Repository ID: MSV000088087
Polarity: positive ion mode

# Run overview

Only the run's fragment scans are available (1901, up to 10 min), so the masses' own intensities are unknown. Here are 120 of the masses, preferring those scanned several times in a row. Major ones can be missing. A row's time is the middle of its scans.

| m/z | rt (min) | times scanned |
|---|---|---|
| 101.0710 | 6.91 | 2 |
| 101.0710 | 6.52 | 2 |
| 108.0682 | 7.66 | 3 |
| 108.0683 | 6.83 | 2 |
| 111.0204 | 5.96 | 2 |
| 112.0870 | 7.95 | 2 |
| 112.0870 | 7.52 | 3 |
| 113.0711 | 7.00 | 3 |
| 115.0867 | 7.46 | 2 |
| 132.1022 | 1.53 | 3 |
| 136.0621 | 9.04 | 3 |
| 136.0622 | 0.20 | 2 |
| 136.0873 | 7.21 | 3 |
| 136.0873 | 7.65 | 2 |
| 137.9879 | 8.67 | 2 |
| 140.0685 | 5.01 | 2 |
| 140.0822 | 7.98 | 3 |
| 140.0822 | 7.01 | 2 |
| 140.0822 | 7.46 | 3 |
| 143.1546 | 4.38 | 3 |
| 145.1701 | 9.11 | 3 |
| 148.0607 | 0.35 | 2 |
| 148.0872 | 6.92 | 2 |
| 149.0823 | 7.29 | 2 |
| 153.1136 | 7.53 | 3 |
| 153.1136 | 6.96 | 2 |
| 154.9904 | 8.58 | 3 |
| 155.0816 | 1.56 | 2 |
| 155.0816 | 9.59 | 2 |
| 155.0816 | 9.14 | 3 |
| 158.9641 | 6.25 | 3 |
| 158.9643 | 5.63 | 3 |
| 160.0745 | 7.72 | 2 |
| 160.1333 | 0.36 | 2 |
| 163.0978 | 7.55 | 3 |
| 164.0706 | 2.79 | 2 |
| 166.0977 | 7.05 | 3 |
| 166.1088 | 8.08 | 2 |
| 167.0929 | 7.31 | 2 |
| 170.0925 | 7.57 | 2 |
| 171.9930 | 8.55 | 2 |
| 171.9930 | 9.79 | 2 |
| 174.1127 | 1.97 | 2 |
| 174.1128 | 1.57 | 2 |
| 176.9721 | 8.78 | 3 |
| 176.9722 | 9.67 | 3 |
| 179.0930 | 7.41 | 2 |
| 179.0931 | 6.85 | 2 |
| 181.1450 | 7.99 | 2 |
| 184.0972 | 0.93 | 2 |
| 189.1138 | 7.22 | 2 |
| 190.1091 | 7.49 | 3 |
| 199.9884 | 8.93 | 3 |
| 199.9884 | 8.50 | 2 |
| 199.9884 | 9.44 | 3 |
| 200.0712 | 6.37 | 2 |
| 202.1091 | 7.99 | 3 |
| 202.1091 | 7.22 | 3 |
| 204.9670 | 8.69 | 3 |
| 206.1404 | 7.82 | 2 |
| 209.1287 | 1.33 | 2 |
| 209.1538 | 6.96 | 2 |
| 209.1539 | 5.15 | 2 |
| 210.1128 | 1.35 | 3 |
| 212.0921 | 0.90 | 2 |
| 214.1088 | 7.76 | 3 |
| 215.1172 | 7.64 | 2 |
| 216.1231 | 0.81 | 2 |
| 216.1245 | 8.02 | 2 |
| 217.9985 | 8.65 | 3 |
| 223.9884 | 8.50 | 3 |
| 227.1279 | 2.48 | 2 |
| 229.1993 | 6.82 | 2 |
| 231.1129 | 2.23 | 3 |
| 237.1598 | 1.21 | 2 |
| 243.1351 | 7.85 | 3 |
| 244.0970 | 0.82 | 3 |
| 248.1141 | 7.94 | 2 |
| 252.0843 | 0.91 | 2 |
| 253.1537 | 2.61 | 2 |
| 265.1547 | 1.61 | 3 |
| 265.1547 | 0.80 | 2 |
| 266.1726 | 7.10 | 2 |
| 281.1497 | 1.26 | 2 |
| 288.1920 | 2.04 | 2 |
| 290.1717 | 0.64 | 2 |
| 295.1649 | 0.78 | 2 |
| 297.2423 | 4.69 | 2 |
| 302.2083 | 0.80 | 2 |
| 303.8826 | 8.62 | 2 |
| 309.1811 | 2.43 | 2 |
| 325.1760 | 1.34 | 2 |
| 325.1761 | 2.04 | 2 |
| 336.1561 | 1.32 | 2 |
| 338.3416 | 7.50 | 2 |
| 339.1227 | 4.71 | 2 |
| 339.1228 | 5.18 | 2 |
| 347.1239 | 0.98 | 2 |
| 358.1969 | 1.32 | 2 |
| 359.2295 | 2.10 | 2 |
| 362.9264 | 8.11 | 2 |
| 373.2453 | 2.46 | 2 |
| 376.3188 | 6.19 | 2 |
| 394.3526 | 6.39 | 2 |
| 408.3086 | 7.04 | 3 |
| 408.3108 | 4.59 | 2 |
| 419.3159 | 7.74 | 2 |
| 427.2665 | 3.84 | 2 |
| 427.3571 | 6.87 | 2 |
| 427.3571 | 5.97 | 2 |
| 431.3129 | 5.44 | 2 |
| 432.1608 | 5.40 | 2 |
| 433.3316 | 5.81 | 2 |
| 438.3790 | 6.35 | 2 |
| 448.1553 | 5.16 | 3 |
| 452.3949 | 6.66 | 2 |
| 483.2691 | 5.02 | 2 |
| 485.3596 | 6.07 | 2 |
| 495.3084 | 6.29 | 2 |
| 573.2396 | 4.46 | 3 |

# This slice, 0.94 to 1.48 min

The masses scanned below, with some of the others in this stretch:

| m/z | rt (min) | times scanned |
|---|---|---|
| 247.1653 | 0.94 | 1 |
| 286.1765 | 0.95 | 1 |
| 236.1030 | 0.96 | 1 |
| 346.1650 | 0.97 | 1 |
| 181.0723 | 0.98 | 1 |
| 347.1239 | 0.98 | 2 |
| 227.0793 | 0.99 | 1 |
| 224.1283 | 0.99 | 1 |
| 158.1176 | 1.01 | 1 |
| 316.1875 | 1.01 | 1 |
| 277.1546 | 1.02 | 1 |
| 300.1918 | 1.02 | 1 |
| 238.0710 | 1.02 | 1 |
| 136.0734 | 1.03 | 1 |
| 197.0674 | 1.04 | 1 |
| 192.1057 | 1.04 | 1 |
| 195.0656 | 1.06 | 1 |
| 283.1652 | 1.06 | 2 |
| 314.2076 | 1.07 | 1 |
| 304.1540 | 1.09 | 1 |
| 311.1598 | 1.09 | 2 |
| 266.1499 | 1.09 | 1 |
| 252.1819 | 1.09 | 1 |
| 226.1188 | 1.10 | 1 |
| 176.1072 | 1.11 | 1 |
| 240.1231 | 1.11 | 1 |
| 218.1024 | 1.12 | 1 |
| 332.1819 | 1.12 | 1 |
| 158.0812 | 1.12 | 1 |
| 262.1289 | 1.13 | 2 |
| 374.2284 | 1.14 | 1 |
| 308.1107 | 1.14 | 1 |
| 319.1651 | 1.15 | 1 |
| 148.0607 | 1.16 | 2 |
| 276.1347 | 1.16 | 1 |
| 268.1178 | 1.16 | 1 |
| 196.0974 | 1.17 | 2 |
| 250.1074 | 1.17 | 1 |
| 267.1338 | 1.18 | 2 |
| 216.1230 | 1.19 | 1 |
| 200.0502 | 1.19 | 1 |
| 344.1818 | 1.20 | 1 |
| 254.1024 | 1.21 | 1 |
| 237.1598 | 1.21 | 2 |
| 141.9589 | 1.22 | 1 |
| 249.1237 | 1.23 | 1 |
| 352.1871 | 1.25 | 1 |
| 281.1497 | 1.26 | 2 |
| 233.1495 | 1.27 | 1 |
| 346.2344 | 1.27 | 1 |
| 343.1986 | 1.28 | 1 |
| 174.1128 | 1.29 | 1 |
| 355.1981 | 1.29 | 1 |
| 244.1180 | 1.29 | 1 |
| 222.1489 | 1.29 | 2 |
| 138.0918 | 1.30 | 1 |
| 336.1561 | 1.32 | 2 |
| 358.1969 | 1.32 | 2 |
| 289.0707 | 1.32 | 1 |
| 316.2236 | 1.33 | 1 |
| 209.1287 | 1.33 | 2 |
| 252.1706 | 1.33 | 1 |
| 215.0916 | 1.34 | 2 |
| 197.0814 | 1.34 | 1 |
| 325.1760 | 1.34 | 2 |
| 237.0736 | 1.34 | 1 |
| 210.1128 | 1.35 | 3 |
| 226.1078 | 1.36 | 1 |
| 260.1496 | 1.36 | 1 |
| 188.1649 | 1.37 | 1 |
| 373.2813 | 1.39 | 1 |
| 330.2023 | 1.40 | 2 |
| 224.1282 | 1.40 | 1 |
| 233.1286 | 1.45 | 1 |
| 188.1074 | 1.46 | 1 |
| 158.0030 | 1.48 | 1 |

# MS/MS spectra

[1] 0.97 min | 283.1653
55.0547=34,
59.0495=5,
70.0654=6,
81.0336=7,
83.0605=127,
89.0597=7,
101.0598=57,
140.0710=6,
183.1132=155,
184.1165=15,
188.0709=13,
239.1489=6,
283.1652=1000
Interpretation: Best ion formula, uncertain: C14H23N2O4+. Estimated probability 0.62.
Possible structures for C14H23N2O4 [M]+ (probability): Cc1n(CCCCC(=O)O)cc[n+]1CCCCC(=O)O (in silico), p=16%; not listed, p=84%
Peak formulas, by exact mass: m/z 283.1652 C14H23N2O4+ (precursor); m/z 188.0709 C11H10NO2+; m/z 183.1132 C9H15N2O2+; m/z 101.0598 C5H9O2+; m/z 83.0605 C4H7N2+; m/z 81.0336 C5H5O+; m/z 55.0547 C4H7+

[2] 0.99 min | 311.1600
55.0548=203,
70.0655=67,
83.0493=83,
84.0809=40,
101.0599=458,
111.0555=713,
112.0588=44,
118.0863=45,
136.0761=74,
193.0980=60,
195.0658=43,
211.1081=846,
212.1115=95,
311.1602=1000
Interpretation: Best ion formula, uncertain: C15H23N2O5+. Another ion of the same compound would help confirm this. Estimated probability 0.90.
Peak formulas, by exact mass: m/z 311.1602 C15H23N2O5+ (precursor); m/z 211.1081 C10H15N2O3+; m/z 195.0658 C10H11O4+; m/z 193.0980 C10H13N2O2+; m/z 136.0761 C8H10NO+; m/z 118.0863 C5H12NO2+; m/z 111.0555 C5H7N2O+; m/z 101.0599 C5H9O2+; m/z 84.0809 C5H10N+; m/z 83.0493 C5H7O+; m/z 70.0655 C4H8N+; m/z 55.0548 C4H7+

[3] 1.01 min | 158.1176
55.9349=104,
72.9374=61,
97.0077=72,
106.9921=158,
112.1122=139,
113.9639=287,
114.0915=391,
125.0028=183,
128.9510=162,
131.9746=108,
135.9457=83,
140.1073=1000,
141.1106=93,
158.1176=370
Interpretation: Ion formula C8H16NO2+; adduct and structure open. Estimated probability 1.00.
Peak formulas, by exact mass: m/z 158.1176 C8H16NO2+ (precursor); m/z 140.1073 C8H14NO+ (H2O lost); m/z 114.0915 C6H12NO+ (C2H4O lost); m/z 112.1122 C7H14N+ (CH2O2 lost)

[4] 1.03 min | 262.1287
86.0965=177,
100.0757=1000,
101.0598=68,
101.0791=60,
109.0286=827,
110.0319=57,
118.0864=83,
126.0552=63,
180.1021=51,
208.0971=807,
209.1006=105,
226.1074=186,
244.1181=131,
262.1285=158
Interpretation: C11H20NO6+; most likely C11H19NO6 as [M+H]+. No structure assigned. Estimated probability 0.96.
Possible structures for C11H19NO6 [M+H]+ (probability): CC(O)(CC(=O)O)CC(=O)NCCCCC(=O)O (in silico), p=14%; not listed, p=86%
Peak formulas, by exact mass: m/z 262.1285 C11H20NO6+ (precursor); m/z 244.1181 C11H18NO5+ (H2O lost); m/z 226.1074 C11H16NO4+ (2 H2O lost); m/z 208.0971 C11H14NO3+ (3 H2O lost); m/z 180.1021 C10H14NO2+; m/z 126.0552 C6H8NO2+; m/z 118.0864 C5H12NO2+; m/z 109.0286 C6H5O2+; m/z 101.0598 C5H9O2+; m/z 100.0757 C5H10NO+; m/z 86.0965 C5H12N+

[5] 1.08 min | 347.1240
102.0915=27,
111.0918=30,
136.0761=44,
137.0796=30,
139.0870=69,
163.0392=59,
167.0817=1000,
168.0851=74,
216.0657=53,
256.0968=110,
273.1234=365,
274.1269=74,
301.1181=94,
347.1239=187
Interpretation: C17H19N2O6+; most likely C17H18N2O6 as [M+H]+. No structure assigned. Estimated probability 0.96.
Peak formulas, by exact mass: m/z 347.1239 C17H19N2O6+ (precursor); m/z 301.1181 C16H17N2O4+ (CH2O2 lost); m/z 273.1234 C15H17N2O3+ (C2H2O3 lost); m/z 256.0968 C15H14NO3+ (C2H5NO3 lost); m/z 216.0657 C12H10NO3+; m/z 167.0817 C8H11N2O2+; m/z 163.0392 C9H7O3+; m/z 139.0870 C7H11N2O+; m/z 136.0761 C8H10NO+

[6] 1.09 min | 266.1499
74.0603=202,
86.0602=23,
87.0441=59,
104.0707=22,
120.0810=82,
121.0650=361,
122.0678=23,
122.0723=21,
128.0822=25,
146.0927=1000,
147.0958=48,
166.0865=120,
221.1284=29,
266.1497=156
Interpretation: Best ion formula, uncertain: C13H20N3O3+. Estimated probability 0.71.
Peak formulas, by exact mass: m/z 266.1497 C13H20N3O3+ (precursor); m/z 166.0865 C9H12NO2+; m/z 146.0927 C5H12N3O2+; m/z 121.0650 C8H9O+; m/z 120.0810 C8H10N+; m/z 87.0441 C4H7O2+; m/z 74.0603 C3H8NO+

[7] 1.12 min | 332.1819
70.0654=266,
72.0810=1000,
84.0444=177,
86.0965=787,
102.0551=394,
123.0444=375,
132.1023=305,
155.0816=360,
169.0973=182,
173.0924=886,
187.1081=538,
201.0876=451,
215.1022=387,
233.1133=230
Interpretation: C14H26N3O6+; most likely C14H25N3O6 as [M+H]+. No structure assigned. Estimated probability 0.96.
Peak formulas, by exact mass: m/z 233.1133 C9H17N2O5+ (C5H9NO lost); m/z 215.1022 C9H15N2O4+; m/z 201.0876 C8H13N2O4+; m/z 187.1081 C8H15N2O3+; m/z 173.0924 C7H13N2O3+; m/z 169.0973 C8H13N2O2+; m/z 155.0816 C7H11N2O2+; m/z 132.1023 C6H14NO2+; m/z 123.0444 C7H7O2+; m/z 102.0551 C4H8NO2+; m/z 86.0965 C5H12N+; m/z 84.0444 C4H6NO+; m/z 72.0810 C4H10N+; m/z 70.0654 C4H8N+

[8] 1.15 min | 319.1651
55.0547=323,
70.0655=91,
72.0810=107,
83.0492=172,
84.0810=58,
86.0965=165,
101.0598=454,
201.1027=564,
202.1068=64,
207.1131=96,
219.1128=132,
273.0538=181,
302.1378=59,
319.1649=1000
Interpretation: Best ion formula, uncertain: C17H23N2O4+. Another ion of the same compound would help confirm this. Estimated probability 0.76.
Peak formulas, by exact mass: m/z 319.1649 C17H23N2O4+ (precursor); m/z 219.1128 C12H15N2O2+; m/z 207.1131 C11H15N2O2+; m/z 201.1027 C12H13N2O+; m/z 101.0598 C5H9O2+; m/z 86.0965 C5H12N+; m/z 84.0810 C5H10N+; m/z 83.0492 C5H7O+; m/z 72.0810 C4H10N+; m/z 70.0655 C4H8N+; m/z 55.0547 C4H7+

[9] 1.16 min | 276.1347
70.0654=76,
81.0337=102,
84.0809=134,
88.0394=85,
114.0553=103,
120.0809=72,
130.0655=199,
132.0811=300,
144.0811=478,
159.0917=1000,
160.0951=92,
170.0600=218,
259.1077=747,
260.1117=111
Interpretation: Ion formula C14H18N3O3+; adduct and structure open. Estimated probability 1.00.
Peak formulas, by exact mass: m/z 259.1077 C14H15N2O3+ (NH3 lost); m/z 170.0600 C11H8NO+; m/z 159.0917 C10H11N2+; m/z 144.0811 C10H10N+; m/z 132.0811 C9H10N+; m/z 130.0655 C9H8N+; m/z 120.0809 C8H10N+; m/z 114.0553 C5H8NO2+; m/z 88.0394 C3H6NO2+; m/z 84.0809 C5H10N+; m/z 81.0337 C5H5O+; m/z 70.0654 C4H8N+

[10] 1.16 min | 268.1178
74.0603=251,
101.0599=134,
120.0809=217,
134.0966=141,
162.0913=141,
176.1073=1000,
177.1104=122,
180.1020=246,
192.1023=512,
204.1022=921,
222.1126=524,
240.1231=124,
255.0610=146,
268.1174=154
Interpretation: Ion formula C13H18NO5+; adduct and structure open. Estimated probability 0.99.
Peak formulas, by exact mass: m/z 268.1174 C13H18NO5+ (precursor); m/z 240.1231 C12H18NO4+ (CO lost); m/z 222.1126 C12H16NO3+ (CH2O2 lost); m/z 204.1022 C12H14NO2+ (CH2O2 + H2O lost); m/z 192.1023 C11H14NO2+ (C2H4O3 lost); m/z 180.1020 C10H14NO2+ (C3H4O3 lost); m/z 176.1073 C11H14NO+ (C2H4O4 lost); m/z 162.0913 C10H12NO+; m/z 134.0966 C9H12N+; m/z 120.0809 C8H10N+; m/z 101.0599 C5H9O2+; m/z 74.0603 C3H8NO+

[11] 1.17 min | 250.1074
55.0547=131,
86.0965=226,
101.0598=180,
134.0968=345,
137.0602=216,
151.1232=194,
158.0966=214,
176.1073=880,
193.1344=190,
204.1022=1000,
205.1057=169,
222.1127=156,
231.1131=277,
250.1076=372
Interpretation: Ion formula C13H16NO4+; adduct and structure open. Estimated probability 1.00.
Peak formulas, by exact mass: m/z 250.1076 C13H16NO4+ (precursor); m/z 222.1127 C12H16NO3+ (CO lost); m/z 204.1022 C12H14NO2+ (CH2O2 lost); m/z 176.1073 C11H14NO+ (C2H2O3 lost); m/z 158.0966 C11H12N+ (C2H4O4 lost); m/z 137.0602 C8H9O2+; m/z 134.0968 C9H12N+; m/z 101.0598 C5H9O2+; m/z 86.0965 C5H12N+; m/z 55.0547 C4H7+

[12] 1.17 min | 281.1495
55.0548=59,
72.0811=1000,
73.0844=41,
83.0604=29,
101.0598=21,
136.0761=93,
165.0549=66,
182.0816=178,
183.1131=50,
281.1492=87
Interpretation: Neutral formula C14H20N2O4 ([M+H]+); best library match Val-Tyr, SMILES CC(C)C(N)C(=O)NC(Cc1ccc(O)cc1)C(=O)O.
Peak formulas, by exact mass: m/z 281.1492 C14H21N2O4+ (precursor); m/z 182.0816 C9H12NO3+ from *NC(Cc1ccc(O)cc1)C(=O)O; m/z 165.0549 C9H9O3+ from *C(Cc1ccc(O)cc1)C(=O)O; m/z 136.0761 C8H10NO+ tyrosine immonium; m/z 72.0811 C4H10N+ valine immonium; m/z 55.0548 C4H7+

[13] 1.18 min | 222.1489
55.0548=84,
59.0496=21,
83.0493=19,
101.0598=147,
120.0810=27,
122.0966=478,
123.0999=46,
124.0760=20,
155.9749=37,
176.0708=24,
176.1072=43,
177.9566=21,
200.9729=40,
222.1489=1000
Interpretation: Ion formula C13H20NO2+; adduct and structure open. Estimated probability 0.99.
Peak formulas, by exact mass: m/z 222.1489 C13H20NO2+ (precursor); m/z 176.1072 C11H14NO+ (C2H6O lost); m/z 124.0760 C7H10NO+ (C6H10O lost); m/z 122.0966 C8H12N+; m/z 120.0810 C8H10N+; m/z 101.0598 C5H9O2+; m/z 83.0493 C5H7O+; m/z 59.0496 C3H7O+; m/z 55.0548 C4H7+

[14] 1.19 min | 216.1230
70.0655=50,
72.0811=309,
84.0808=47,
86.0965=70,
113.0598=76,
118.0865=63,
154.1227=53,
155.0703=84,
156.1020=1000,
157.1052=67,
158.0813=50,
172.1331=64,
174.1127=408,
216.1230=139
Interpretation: Ion formula C10H18NO4+; adduct and structure open. Estimated probability 1.00.
Peak formulas, by exact mass: m/z 216.1230 C10H18NO4+ (precursor); m/z 174.1127 C8H16NO3+ (C2H2O lost); m/z 172.1331 C9H18NO2+ (CO2 lost); m/z 158.0813 C7H12NO3+ (C3H6O lost); m/z 156.1020 C8H14NO2+ (C2H4O2 lost); m/z 155.0703 C8H11O3+ (C2H7NO lost); m/z 154.1227 C9H16NO+ (CH2O3 lost); m/z 118.0865 C5H12NO2+ (C5H6O2 lost); m/z 113.0598 C6H9O2+; m/z 86.0965 C5H12N+; m/z 84.0808 C5H10N+; m/z 72.0811 C4H10N+; m/z 70.0655 C4H8N+

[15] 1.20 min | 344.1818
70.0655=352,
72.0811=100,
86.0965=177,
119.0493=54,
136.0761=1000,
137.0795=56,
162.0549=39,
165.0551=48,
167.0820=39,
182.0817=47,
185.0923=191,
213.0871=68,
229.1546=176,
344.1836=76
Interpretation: C15H26N3O6+; most likely C15H25N3O6 as [M+H]+. No structure assigned. Estimated probability 0.97.
Possible structures for C15H25N3O6 [M+H]+ (probability): Asp-Pro-Ile, CCC(C)C(NC(=O)C1CCCN1C(=O)C(N)CC(=O)O)C(=O)O, p=6%; Asp-Pro-Leu, CC(C)CC(NC(=O)C1CCCN1C(=O)C(N)CC(=O)O)C(=O)O, p=4%; not listed, p=90%
Peak formulas, by exact mass: m/z 344.1836 C15H26N3O6+ (precursor); m/z 229.1546 C11H21N2O3+; m/z 213.0871 C9H13N2O4+; m/z 185.0923 C8H13N2O3+; m/z 182.0817 C9H12NO3+; m/z 165.0551 C9H9O3+; m/z 136.0761 C8H10NO+; m/z 119.0493 C8H7O+; m/z 86.0965 C5H12N+; m/z 72.0811 C4H10N+; m/z 70.0655 C4H8N+

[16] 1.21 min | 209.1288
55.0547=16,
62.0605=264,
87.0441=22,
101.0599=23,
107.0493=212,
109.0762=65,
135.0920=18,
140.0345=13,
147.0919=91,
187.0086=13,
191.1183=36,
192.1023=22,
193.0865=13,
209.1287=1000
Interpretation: Ion formula C11H17N2O2+; adduct and structure open. Estimated probability 0.95.
Peak formulas, by exact mass: m/z 209.1287 C11H17N2O2+ (precursor); m/z 192.1023 C11H14NO2+ (NH3 lost); m/z 191.1183 C11H15N2O+ (H2O lost); m/z 147.0919 C9H11N2+ (C2H6O2 lost); m/z 135.0920 C8H11N2+ (C3H6O2 lost); m/z 109.0762 C6H9N2+; m/z 107.0493 C7H7O+; m/z 101.0599 C5H9O2+; m/z 87.0441 C4H7O2+; m/z 62.0605 C2H8NO+; m/z 55.0547 C4H7+

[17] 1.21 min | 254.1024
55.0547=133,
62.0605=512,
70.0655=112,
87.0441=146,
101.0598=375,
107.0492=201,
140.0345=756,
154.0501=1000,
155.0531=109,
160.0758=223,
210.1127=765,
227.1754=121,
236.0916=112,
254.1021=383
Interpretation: C12H16NO5+; most likely C12H15NO5 as [M+H]+. No structure assigned. Estimated probability 0.81.
Peak formulas, by exact mass: m/z 254.1021 C12H16NO5+ (precursor); m/z 236.0916 C12H14NO4+ (H2O lost); m/z 210.1127 C11H16NO3+ (CO2 lost); m/z 160.0758 C10H10NO+ (C2H6O4 lost); m/z 154.0501 C7H8NO3+; m/z 140.0345 C6H6NO3+; m/z 107.0492 C7H7O+; m/z 101.0598 C5H9O2+; m/z 87.0441 C4H7O2+; m/z 70.0655 C4H8N+; m/z 62.0605 C2H8NO+; m/z 55.0547 C4H7+

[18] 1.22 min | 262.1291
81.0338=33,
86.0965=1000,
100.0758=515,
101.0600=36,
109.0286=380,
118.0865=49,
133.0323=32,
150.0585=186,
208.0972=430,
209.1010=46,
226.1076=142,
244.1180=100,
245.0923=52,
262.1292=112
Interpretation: C11H20NO6+; most likely C11H19NO6 as [M+H]+. No structure assigned. Estimated probability 0.96.
Possible structures for C11H19NO6 [M+H]+ (probability): CC(O)(CC(=O)O)CC(=O)NCCCCC(=O)O (in silico), p=14%; not listed, p=86%
Peak formulas, by exact mass: m/z 262.1292 C11H20NO6+ (precursor); m/z 244.1180 C11H18NO5+ (H2O lost); m/z 226.1076 C11H16NO4+ (2 H2O lost); m/z 208.0972 C11H14NO3+ (3 H2O lost); m/z 118.0865 C5H12NO2+; m/z 109.0286 C6H5O2+; m/z 100.0758 C5H10NO+; m/z 86.0965 C5H12N+

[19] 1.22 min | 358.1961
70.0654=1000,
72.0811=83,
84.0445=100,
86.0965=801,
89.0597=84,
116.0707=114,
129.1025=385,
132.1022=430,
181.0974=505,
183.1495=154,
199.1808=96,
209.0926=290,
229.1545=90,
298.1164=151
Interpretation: C16H28N3O6+; most likely C16H27N3O6 as [M+H]+. No structure assigned. Estimated probability 0.96.
Possible structures for C16H27N3O6 [M+H]+ (probability): Glu-Pro-Ile, CCC(C)C(NC(=O)C1CCCN1C(=O)C(N)CCC(=O)O)C(=O)O, p=15%; Glu-Pro-Leu, CC(C)CC(NC(=O)C1CCCN1C(=O)C(N)CCC(=O)O)C(=O)O, p=8%; Glu-Ile-Pro, CCC(C)C(NC(=O)C(N)CCC(=O)O)C(=O)N1CCCC1C(=O)O, p=6%; not listed, p=71%
Peak formulas, by exact mass: m/z 298.1164 C13H18N2O6+•; m/z 229.1545 C11H21N2O3+; m/z 209.0926 C10H13N2O3+; m/z 199.1808 C11H23N2O+; m/z 183.1495 C10H19N2O+; m/z 181.0974 C9H13N2O2+; m/z 132.1022 C6H14NO2+; m/z 129.1025 C6H13N2O+; m/z 116.0707 C5H10NO2+; m/z 89.0597 C4H9O2+; m/z 86.0965 C5H12N+; m/z 84.0445 C4H6NO+; m/z 72.0811 C4H10N+; m/z 70.0654 C4H8N+

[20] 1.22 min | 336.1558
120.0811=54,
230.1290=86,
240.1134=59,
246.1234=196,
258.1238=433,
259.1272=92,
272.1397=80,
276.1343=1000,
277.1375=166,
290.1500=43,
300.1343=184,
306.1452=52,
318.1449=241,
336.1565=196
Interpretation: C16H22N3O5+; most likely C16H21N3O5 as [M+H]+. No structure assigned. Estimated probability 0.94.
Peak formulas, by exact mass: m/z 336.1565 C16H22N3O5+ (precursor); m/z 318.1449 C16H20N3O4+ (H2O lost); m/z 306.1452 C15H20N3O4+ (CH2O lost); m/z 300.1343 C16H18N3O3+ (2 H2O lost); m/z 290.1500 C15H20N3O3+ (CH2O2 lost); m/z 276.1343 C14H18N3O3+ (C2H4O2 lost); m/z 272.1397 C15H18N3O2+ (CH2O2 + H2O lost); m/z 258.1238 C14H16N3O2+ (C2H6O3 lost); m/z 246.1234 C13H16N3O2+ (C3H6O3 lost); m/z 240.1134 C14H14N3O+; m/z 230.1290 C13H16N3O+; m/z 120.0811 C8H10N+

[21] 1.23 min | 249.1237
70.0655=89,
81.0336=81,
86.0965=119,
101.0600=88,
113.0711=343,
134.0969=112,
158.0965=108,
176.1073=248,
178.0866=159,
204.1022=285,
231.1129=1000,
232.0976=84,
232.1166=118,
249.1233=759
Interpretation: Ion formula C13H17N2O3+; adduct and structure open. Estimated probability 0.99.
Peak formulas, by exact mass: m/z 249.1233 C13H17N2O3+ (precursor); m/z 232.0976 C13H14NO3+ (NH3 lost); m/z 231.1129 C13H15N2O2+ (H2O lost); m/z 204.1022 C12H14NO2+ (CH3NO lost); m/z 178.0866 C10H12NO2+ (C3H5NO lost); m/z 176.1073 C11H14NO+ (C2H3NO2 lost); m/z 158.0965 C11H12N+ (C2H5NO3 lost); m/z 134.0969 C9H12N+; m/z 113.0711 C5H9N2O+; m/z 101.0600 C5H9O2+; m/z 86.0965 C5H12N+; m/z 81.0336 C5H5O+; m/z 70.0655 C4H8N+

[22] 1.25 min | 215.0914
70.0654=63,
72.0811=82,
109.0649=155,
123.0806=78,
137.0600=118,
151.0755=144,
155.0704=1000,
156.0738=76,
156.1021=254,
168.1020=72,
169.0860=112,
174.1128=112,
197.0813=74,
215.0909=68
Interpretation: C10H15O5+; most likely C10H14O5 as [M+H]+. No structure assigned. Estimated probability 0.92.
Peak formulas, by exact mass: m/z 215.0909 C10H15O5+ (precursor); m/z 197.0813 C10H13O4+ (H2O lost); m/z 169.0860 C9H13O3+ (CH2O2 lost); m/z 155.0704 C8H11O3+ (C2H4O2 lost); m/z 151.0755 C9H11O2+ (CH2O2 + H2O lost); m/z 137.0600 C8H9O2+ (C2H6O3 lost); m/z 123.0806 C8H11O+ (C2H4O4 lost); m/z 109.0649 C7H9O+

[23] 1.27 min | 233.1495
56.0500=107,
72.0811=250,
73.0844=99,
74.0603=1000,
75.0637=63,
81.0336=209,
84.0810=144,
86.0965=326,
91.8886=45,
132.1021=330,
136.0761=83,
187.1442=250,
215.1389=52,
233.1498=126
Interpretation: C10H21N2O4+; most likely C10H20N2O4 as [M+H]+. No structure assigned. Estimated probability 0.96.
Peak formulas, by exact mass: m/z 233.1498 C10H21N2O4+ (precursor); m/z 215.1389 C10H19N2O3+ (H2O lost); m/z 187.1442 C9H19N2O2+ (CH2O2 lost); m/z 136.0761 C8H10NO+; m/z 132.1021 C6H14NO2+; m/z 86.0965 C5H12N+; m/z 84.0810 C5H10N+; m/z 81.0336 C5H5O+; m/z 74.0603 C3H8NO+; m/z 72.0811 C4H10N+; m/z 56.0500 C3H6N+

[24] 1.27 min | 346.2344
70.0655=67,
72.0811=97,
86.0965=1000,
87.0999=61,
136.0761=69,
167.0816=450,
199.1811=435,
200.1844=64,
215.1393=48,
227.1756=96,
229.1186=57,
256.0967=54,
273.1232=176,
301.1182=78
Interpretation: C16H32N3O5+; most likely C16H31N3O5 as [M+H]+. No structure assigned. Estimated probability 0.96.
Peak formulas, by exact mass: m/z 229.1186 C10H17N2O4+; m/z 227.1756 C12H23N2O2+; m/z 215.1393 C10H19N2O3+; m/z 199.1811 C11H23N2O+; m/z 167.0816 C8H11N2O2+; m/z 136.0761 C8H10NO+; m/z 86.0965 C5H12N+; m/z 72.0811 C4H10N+; m/z 70.0655 C4H8N+

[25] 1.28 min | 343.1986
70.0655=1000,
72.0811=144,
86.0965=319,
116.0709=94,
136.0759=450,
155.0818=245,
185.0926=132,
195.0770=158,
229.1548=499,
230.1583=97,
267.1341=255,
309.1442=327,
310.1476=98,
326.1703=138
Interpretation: C15H27N4O5+; most likely C15H26N4O5 as [M+H]+. No structure assigned. Estimated probability 0.94.
Peak formulas, by exact mass: m/z 267.1341 C13H19N2O4+ (C2H8N2O lost); m/z 229.1548 C11H21N2O3+; m/z 195.0770 C9H11N2O3+; m/z 185.0926 C8H13N2O3+; m/z 155.0818 C7H11N2O2+; m/z 136.0759 C8H10NO+; m/z 116.0709 C5H10NO2+; m/z 86.0965 C5H12N+; m/z 72.0811 C4H10N+; m/z 70.0655 C4H8N+

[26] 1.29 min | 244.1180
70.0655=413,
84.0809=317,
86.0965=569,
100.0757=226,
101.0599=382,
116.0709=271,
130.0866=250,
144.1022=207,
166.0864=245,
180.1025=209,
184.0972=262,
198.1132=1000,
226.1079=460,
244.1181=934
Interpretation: C11H18NO5+; most likely C11H17NO5 as [M+H]+. No structure assigned. Estimated probability 0.92.
Possible structures for C11H17NO5 [M+H]+ (probability): CC(C)C(NC(=O)CC=CCC(=O)O)C(=O)O (in silico), p=14%; O=C(O)CCCCC(=O)N1CCCC1C(=O)O (in silico), p=4%; not listed, p=82%
Peak formulas, by exact mass: m/z 244.1181 C11H18NO5+ (precursor); m/z 226.1079 C11H16NO4+ (H2O lost); m/z 198.1132 C10H16NO3+ (CH2O2 lost); m/z 184.0972 C9H14NO3+ (C2H4O2 lost); m/z 180.1025 C10H14NO2+ (CH2O2 + H2O lost); m/z 166.0864 C9H12NO2+ (C2H6O3 lost); m/z 144.1022 C7H14NO2+; m/z 130.0866 C6H12NO2+; m/z 116.0709 C5H10NO2+; m/z 101.0599 C5H9O2+; m/z 100.0757 C5H10NO+; m/z 86.0965 C5H12N+; m/z 84.0809 C5H10N+; m/z 70.0655 C4H8N+

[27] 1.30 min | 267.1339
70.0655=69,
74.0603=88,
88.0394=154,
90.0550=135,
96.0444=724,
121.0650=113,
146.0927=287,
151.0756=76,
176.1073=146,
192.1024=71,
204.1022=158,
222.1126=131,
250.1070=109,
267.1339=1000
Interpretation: Ion formula C13H19N2O4+; adduct and structure open. Estimated probability 0.94.
Peak formulas, by exact mass: m/z 267.1339 C13H19N2O4+ (precursor); m/z 250.1070 C13H16NO4+ (NH3 lost); m/z 222.1126 C12H16NO3+ (CH3NO lost); m/z 204.1022 C12H14NO2+ (CH5NO2 lost); m/z 192.1024 C11H14NO2+ (C2H5NO2 lost); m/z 176.1073 C11H14NO+ (C2H5NO3 lost); m/z 151.0756 C9H11O2+; m/z 121.0650 C8H9O+; m/z 96.0444 C5H6NO+; m/z 90.0550 C3H8NO2+; m/z 88.0394 C3H6NO2+; m/z 74.0603 C3H8NO+; m/z 70.0655 C4H8N+

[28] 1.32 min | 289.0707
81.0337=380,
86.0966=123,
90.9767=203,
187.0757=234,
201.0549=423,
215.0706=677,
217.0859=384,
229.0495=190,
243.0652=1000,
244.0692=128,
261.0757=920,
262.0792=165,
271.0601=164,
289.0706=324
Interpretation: Formula only (level 4): C15H12O6, [M+H]+.
Peak formulas, by exact mass: m/z 289.0706 C15H13O6+ (precursor); m/z 271.0601 C15H11O5+ (H2O lost); m/z 261.0757 C14H13O5+ (CO lost); m/z 243.0652 C14H11O4+ (CH2O2 lost); m/z 229.0495 C13H9O4+ (C2H4O2 lost); m/z 217.0859 C13H13O3+ (C2O3 lost); m/z 215.0706 C13H11O3+ (C2H2O3 lost); m/z 201.0549 C12H9O3+ (C3H4O3 lost); m/z 187.0757 C12H11O2+; m/z 81.0337 C5H5O+

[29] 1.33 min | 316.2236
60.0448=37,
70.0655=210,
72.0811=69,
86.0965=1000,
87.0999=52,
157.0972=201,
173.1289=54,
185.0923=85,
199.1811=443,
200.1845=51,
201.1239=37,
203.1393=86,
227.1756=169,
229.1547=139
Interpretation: C15H30N3O4+; most likely C15H29N3O4 as [M+H]+. No structure assigned. Estimated probability 0.94.
Peak formulas, by exact mass: m/z 229.1547 C11H21N2O3+ (C4H9NO lost); m/z 227.1756 C12H23N2O2+ (C3H7NO2 lost); m/z 203.1393 C9H19N2O3+; m/z 199.1811 C11H23N2O+; m/z 185.0923 C8H13N2O3+; m/z 173.1289 C8H17N2O2+; m/z 157.0972 C7H13N2O2+; m/z 86.0965 C5H12N+; m/z 72.0811 C4H10N+; m/z 70.0655 C4H8N+

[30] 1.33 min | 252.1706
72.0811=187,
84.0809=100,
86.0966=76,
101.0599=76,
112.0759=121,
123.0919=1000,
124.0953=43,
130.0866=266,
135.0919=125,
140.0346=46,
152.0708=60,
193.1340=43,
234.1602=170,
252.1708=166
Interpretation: Ion formula C13H22N3O2+; adduct and structure open. Estimated probability 0.90.
Peak formulas, by exact mass: m/z 252.1708 C13H22N3O2+ (precursor); m/z 234.1602 C13H20N3O+ (H2O lost); m/z 193.1340 C11H17N2O+ (C2H5NO lost); m/z 152.0708 C8H10NO2+; m/z 135.0919 C8H11N2+; m/z 130.0866 C6H12NO2+; m/z 123.0919 C7H11N2+; m/z 112.0759 C6H10NO+; m/z 101.0599 C5H9O2+; m/z 86.0966 C5H12N+; m/z 84.0809 C5H10N+; m/z 72.0811 C4H10N+

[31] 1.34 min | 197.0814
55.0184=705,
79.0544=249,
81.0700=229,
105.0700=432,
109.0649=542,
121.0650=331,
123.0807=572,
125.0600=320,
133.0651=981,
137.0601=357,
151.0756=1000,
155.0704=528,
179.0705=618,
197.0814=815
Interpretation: Comes out with scan 22, and the two masses fit one molecule, C10H14O5, as [M+H]+ there and [M+H-H2O]+ here. The ion is then C10H13O4+.
Peak formulas, by exact mass: m/z 197.0814 C10H13O4+ (precursor); m/z 179.0705 C10H11O3+ (H2O lost); m/z 155.0704 C8H11O3+ (C2H2O lost); m/z 151.0756 C9H11O2+ (CH2O2 lost); m/z 137.0601 C8H9O2+ (C2H4O2 lost); m/z 133.0651 C9H9O+ (CH2O2 + H2O lost); m/z 125.0600 C7H9O2+ (C3H4O2 lost); m/z 123.0807 C8H11O+ (C2H2O3 lost); m/z 121.0650 C8H9O+ (C2H4O3 lost); m/z 109.0649 C7H9O+ (C3H4O3 lost); m/z 105.0700 C8H9+ (C2H4O4 lost); m/z 81.0700 C6H9+; m/z 79.0544 C6H7+; m/z 55.0184 C3H3O+

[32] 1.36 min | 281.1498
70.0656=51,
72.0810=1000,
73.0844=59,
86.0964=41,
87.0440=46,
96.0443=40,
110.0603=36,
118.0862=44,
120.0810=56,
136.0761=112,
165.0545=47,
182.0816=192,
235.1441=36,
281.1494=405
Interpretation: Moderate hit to Val-Tyr, CC(C)C(N)C(=O)NC(Cc1ccc(O)cc1)C(=O)O; C14H20N2O4 as [M+H]+. The formula is firmer than the structure.
Peak formulas, by exact mass: m/z 281.1494 C14H21N2O4+ (precursor); m/z 235.1441 C13H19N2O2+ (CH2O2 lost); m/z 182.0816 C9H12NO3+ (C5H9NO lost); m/z 165.0545 C9H9O3+; m/z 136.0761 C8H10NO+; m/z 72.0810 C4H10N+

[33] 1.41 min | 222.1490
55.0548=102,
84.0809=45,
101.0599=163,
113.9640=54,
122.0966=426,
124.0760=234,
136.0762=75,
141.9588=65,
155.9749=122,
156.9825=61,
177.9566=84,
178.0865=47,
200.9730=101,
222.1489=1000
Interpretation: Ion formula C13H20NO2+; adduct and structure open. Estimated probability 0.93.
Peak formulas, by exact mass: m/z 222.1489 C13H20NO2+ (precursor); m/z 178.0865 C10H12NO2+ (C3H8 lost); m/z 136.0762 C8H10NO+ (C5H10O lost); m/z 124.0760 C7H10NO+ (C6H10O lost); m/z 122.0966 C8H12N+; m/z 101.0599 C5H9O2+; m/z 84.0809 C5H10N+; m/z 55.0548 C4H7+

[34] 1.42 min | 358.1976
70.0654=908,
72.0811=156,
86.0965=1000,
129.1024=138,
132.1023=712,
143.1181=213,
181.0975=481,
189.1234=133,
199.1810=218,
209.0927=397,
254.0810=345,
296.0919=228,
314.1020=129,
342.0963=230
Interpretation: C16H28N3O6+; most likely C16H27N3O6 as [M+H]+. No structure assigned. Estimated probability 0.95. Likely class: Carboxylic acids and derivatives.
Possible structures for C16H27N3O6 [M+H]+ (probability): Glu-Leu-Pro, CC(C)CC(NC(=O)C(N)CCC(=O)O)C(=O)N1CCCC1C(=O)O, p=6%; Glu-Ile-Pro, CCC(C)C(NC(=O)C(N)CCC(=O)O)C(=O)N1CCCC1C(=O)O, p=4%; not listed, p=90%
Peak formulas, by exact mass: m/z 209.0927 C10H13N2O3+; m/z 199.1810 C11H23N2O+; m/z 189.1234 C8H17N2O3+; m/z 181.0975 C9H13N2O2+; m/z 143.1181 C7H15N2O+; m/z 132.1023 C6H14NO2+; m/z 129.1024 C6H13N2O+; m/z 86.0965 C5H12N+; m/z 72.0811 C4H10N+; m/z 70.0654 C4H8N+

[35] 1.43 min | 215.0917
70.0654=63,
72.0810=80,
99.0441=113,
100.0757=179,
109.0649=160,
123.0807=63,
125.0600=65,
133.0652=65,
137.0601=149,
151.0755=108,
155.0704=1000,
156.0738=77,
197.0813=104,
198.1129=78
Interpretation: C10H15O5+; most likely C10H14O5 as [M+H]+. No structure assigned. Estimated probability 0.93.
Peak formulas, by exact mass: m/z 197.0813 C10H13O4+ (H2O lost); m/z 155.0704 C8H11O3+ (C2H4O2 lost); m/z 151.0755 C9H11O2+ (CH2O2 + H2O lost); m/z 137.0601 C8H9O2+ (C2H6O3 lost); m/z 133.0652 C9H9O+; m/z 125.0600 C7H9O2+ (C3H6O3 lost); m/z 123.0807 C8H11O+ (C2H4O4 lost); m/z 109.0649 C7H9O+; m/z 99.0441 C5H7O2+

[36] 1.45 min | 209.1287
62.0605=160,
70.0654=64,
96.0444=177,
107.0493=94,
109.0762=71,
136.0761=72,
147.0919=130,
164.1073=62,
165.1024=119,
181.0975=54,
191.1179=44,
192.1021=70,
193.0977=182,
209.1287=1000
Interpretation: Best ion formula, uncertain: C11H17N2O2+. Estimated probability 0.88.
Peak formulas, by exact mass: m/z 209.1287 C11H17N2O2+ (precursor); m/z 193.0977 C10H13N2O2+ (CH4 lost); m/z 192.1021 C11H14NO2+ (NH3 lost); m/z 191.1179 C11H15N2O+ (H2O lost); m/z 181.0975 C9H13N2O2+ (C2H4 lost); m/z 165.1024 C9H13N2O+ (C2H4O lost); m/z 164.1073 C10H14NO+ (CH3NO lost); m/z 147.0919 C9H11N2+ (C2H6O2 lost); m/z 136.0761 C8H10NO+ (C3H7NO lost); m/z 109.0762 C6H9N2+; m/z 107.0493 C7H7O+; m/z 96.0444 C5H6NO+; m/z 70.0654 C4H8N+; m/z 62.0605 C2H8NO+

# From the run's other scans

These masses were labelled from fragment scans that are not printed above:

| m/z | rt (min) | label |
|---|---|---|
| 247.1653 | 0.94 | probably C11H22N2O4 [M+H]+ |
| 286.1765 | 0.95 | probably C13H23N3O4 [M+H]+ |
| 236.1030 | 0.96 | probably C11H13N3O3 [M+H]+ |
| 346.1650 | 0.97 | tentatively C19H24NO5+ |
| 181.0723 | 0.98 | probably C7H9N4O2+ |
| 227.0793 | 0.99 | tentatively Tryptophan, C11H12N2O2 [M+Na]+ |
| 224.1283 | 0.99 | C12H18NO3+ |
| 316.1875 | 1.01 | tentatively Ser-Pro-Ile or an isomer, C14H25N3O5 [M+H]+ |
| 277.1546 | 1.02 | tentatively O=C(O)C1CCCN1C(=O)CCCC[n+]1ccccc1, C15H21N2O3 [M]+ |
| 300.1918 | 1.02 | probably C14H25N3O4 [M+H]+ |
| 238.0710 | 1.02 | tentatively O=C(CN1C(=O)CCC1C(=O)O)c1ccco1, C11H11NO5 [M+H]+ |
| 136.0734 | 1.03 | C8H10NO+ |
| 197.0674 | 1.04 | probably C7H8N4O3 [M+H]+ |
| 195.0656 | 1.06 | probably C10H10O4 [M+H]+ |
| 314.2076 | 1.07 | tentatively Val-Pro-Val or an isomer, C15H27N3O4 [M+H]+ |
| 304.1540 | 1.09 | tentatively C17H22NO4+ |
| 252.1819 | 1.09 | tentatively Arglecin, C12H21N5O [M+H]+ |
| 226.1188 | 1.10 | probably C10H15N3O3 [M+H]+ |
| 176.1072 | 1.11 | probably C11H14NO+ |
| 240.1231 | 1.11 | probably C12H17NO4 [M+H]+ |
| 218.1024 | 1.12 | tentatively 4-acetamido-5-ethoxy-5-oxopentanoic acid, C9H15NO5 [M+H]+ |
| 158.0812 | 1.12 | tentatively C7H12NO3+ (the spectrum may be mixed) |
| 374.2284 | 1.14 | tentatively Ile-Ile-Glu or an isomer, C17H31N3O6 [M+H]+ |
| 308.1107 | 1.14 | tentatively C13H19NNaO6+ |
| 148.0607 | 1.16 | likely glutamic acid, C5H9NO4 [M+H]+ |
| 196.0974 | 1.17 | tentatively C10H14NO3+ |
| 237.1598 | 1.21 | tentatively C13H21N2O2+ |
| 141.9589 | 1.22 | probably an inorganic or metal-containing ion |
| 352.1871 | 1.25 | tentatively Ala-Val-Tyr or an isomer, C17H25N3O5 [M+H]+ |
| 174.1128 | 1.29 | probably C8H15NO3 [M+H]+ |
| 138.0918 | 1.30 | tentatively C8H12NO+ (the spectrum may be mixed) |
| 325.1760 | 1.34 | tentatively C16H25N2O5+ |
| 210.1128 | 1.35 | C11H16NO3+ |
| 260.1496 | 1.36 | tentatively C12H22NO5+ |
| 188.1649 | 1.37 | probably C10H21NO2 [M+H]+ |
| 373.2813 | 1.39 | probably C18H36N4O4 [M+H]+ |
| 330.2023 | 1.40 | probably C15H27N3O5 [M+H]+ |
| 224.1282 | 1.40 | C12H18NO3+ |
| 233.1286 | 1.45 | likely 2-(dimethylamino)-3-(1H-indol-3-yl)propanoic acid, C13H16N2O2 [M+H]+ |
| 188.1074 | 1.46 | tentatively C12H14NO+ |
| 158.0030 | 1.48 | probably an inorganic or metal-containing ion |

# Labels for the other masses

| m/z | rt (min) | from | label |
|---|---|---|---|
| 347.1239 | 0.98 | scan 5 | probably C17H18N2O6 [M+H]+ |
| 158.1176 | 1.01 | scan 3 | C8H16NO2+ |
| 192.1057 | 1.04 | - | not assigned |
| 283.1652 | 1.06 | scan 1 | tentatively C14H23N2O4+ |
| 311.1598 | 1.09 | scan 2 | tentatively C15H23N2O5+ |
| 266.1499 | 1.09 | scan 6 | tentatively C13H20N3O3+ |
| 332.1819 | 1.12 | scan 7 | probably C14H25N3O6 [M+H]+ |
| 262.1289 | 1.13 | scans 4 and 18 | probably C11H19NO6 [M+H]+ |
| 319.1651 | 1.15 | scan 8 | tentatively C17H23N2O4+ |
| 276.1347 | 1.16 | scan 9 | C14H18N3O3+ |
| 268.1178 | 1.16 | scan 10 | C13H18NO5+ |
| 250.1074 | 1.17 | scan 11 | C13H16NO4+ |
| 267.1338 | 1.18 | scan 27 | C13H19N2O4+ |
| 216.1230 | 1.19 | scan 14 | C10H18NO4+ |
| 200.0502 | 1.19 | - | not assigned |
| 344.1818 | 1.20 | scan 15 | probably C15H25N3O6 [M+H]+ |
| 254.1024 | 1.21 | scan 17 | probably C12H15NO5 [M+H]+ |
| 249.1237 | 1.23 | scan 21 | C13H17N2O3+ |
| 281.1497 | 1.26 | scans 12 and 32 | putatively Val-Tyr, C14H20N2O4 [M+H]+ |
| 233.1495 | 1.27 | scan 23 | probably C10H20N2O4 [M+H]+ |
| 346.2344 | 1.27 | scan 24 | probably C16H31N3O5 [M+H]+ |
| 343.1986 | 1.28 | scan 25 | probably C15H26N4O5 [M+H]+ |
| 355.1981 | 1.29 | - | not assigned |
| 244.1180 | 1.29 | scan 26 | probably C11H17NO5 [M+H]+ |
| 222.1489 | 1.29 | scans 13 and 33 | C13H20NO2+ |
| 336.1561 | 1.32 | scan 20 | probably C16H21N3O5 [M+H]+ |
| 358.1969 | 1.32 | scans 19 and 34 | probably C16H27N3O6 [M+H]+ |
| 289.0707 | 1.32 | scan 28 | probably C15H12O6 [M+H]+ |
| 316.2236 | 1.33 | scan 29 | probably C15H29N3O4 [M+H]+ |
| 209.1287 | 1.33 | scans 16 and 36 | C11H17N2O2+ |
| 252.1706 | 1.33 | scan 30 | C13H22N3O2+ |
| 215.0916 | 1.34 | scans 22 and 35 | probably C10H14O5 [M+H]+ |
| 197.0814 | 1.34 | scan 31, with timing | probably [M+H-H2O]+ of the molecule that gives 215.0916 (C10H14O5) |
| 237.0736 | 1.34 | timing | probably [M+Na]+ of the molecule that gives 215.0916 (C10H14O5) |
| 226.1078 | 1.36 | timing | probably [M+H-H2O]+ of the molecule that gives 244.1180 (C11H17NO5) |

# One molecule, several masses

- At 1.29 min, 2 masses probably come from one molecule, C11H17NO5: 244.1180 [M+H]+ and 226.1078 [M+H-H2O]+.
- At 1.34 min, 3 masses probably come from one molecule, C10H14O5: 215.0916 [M+H]+, 237.0736 [M+Na]+ and 197.0814 [M+H-H2O]+.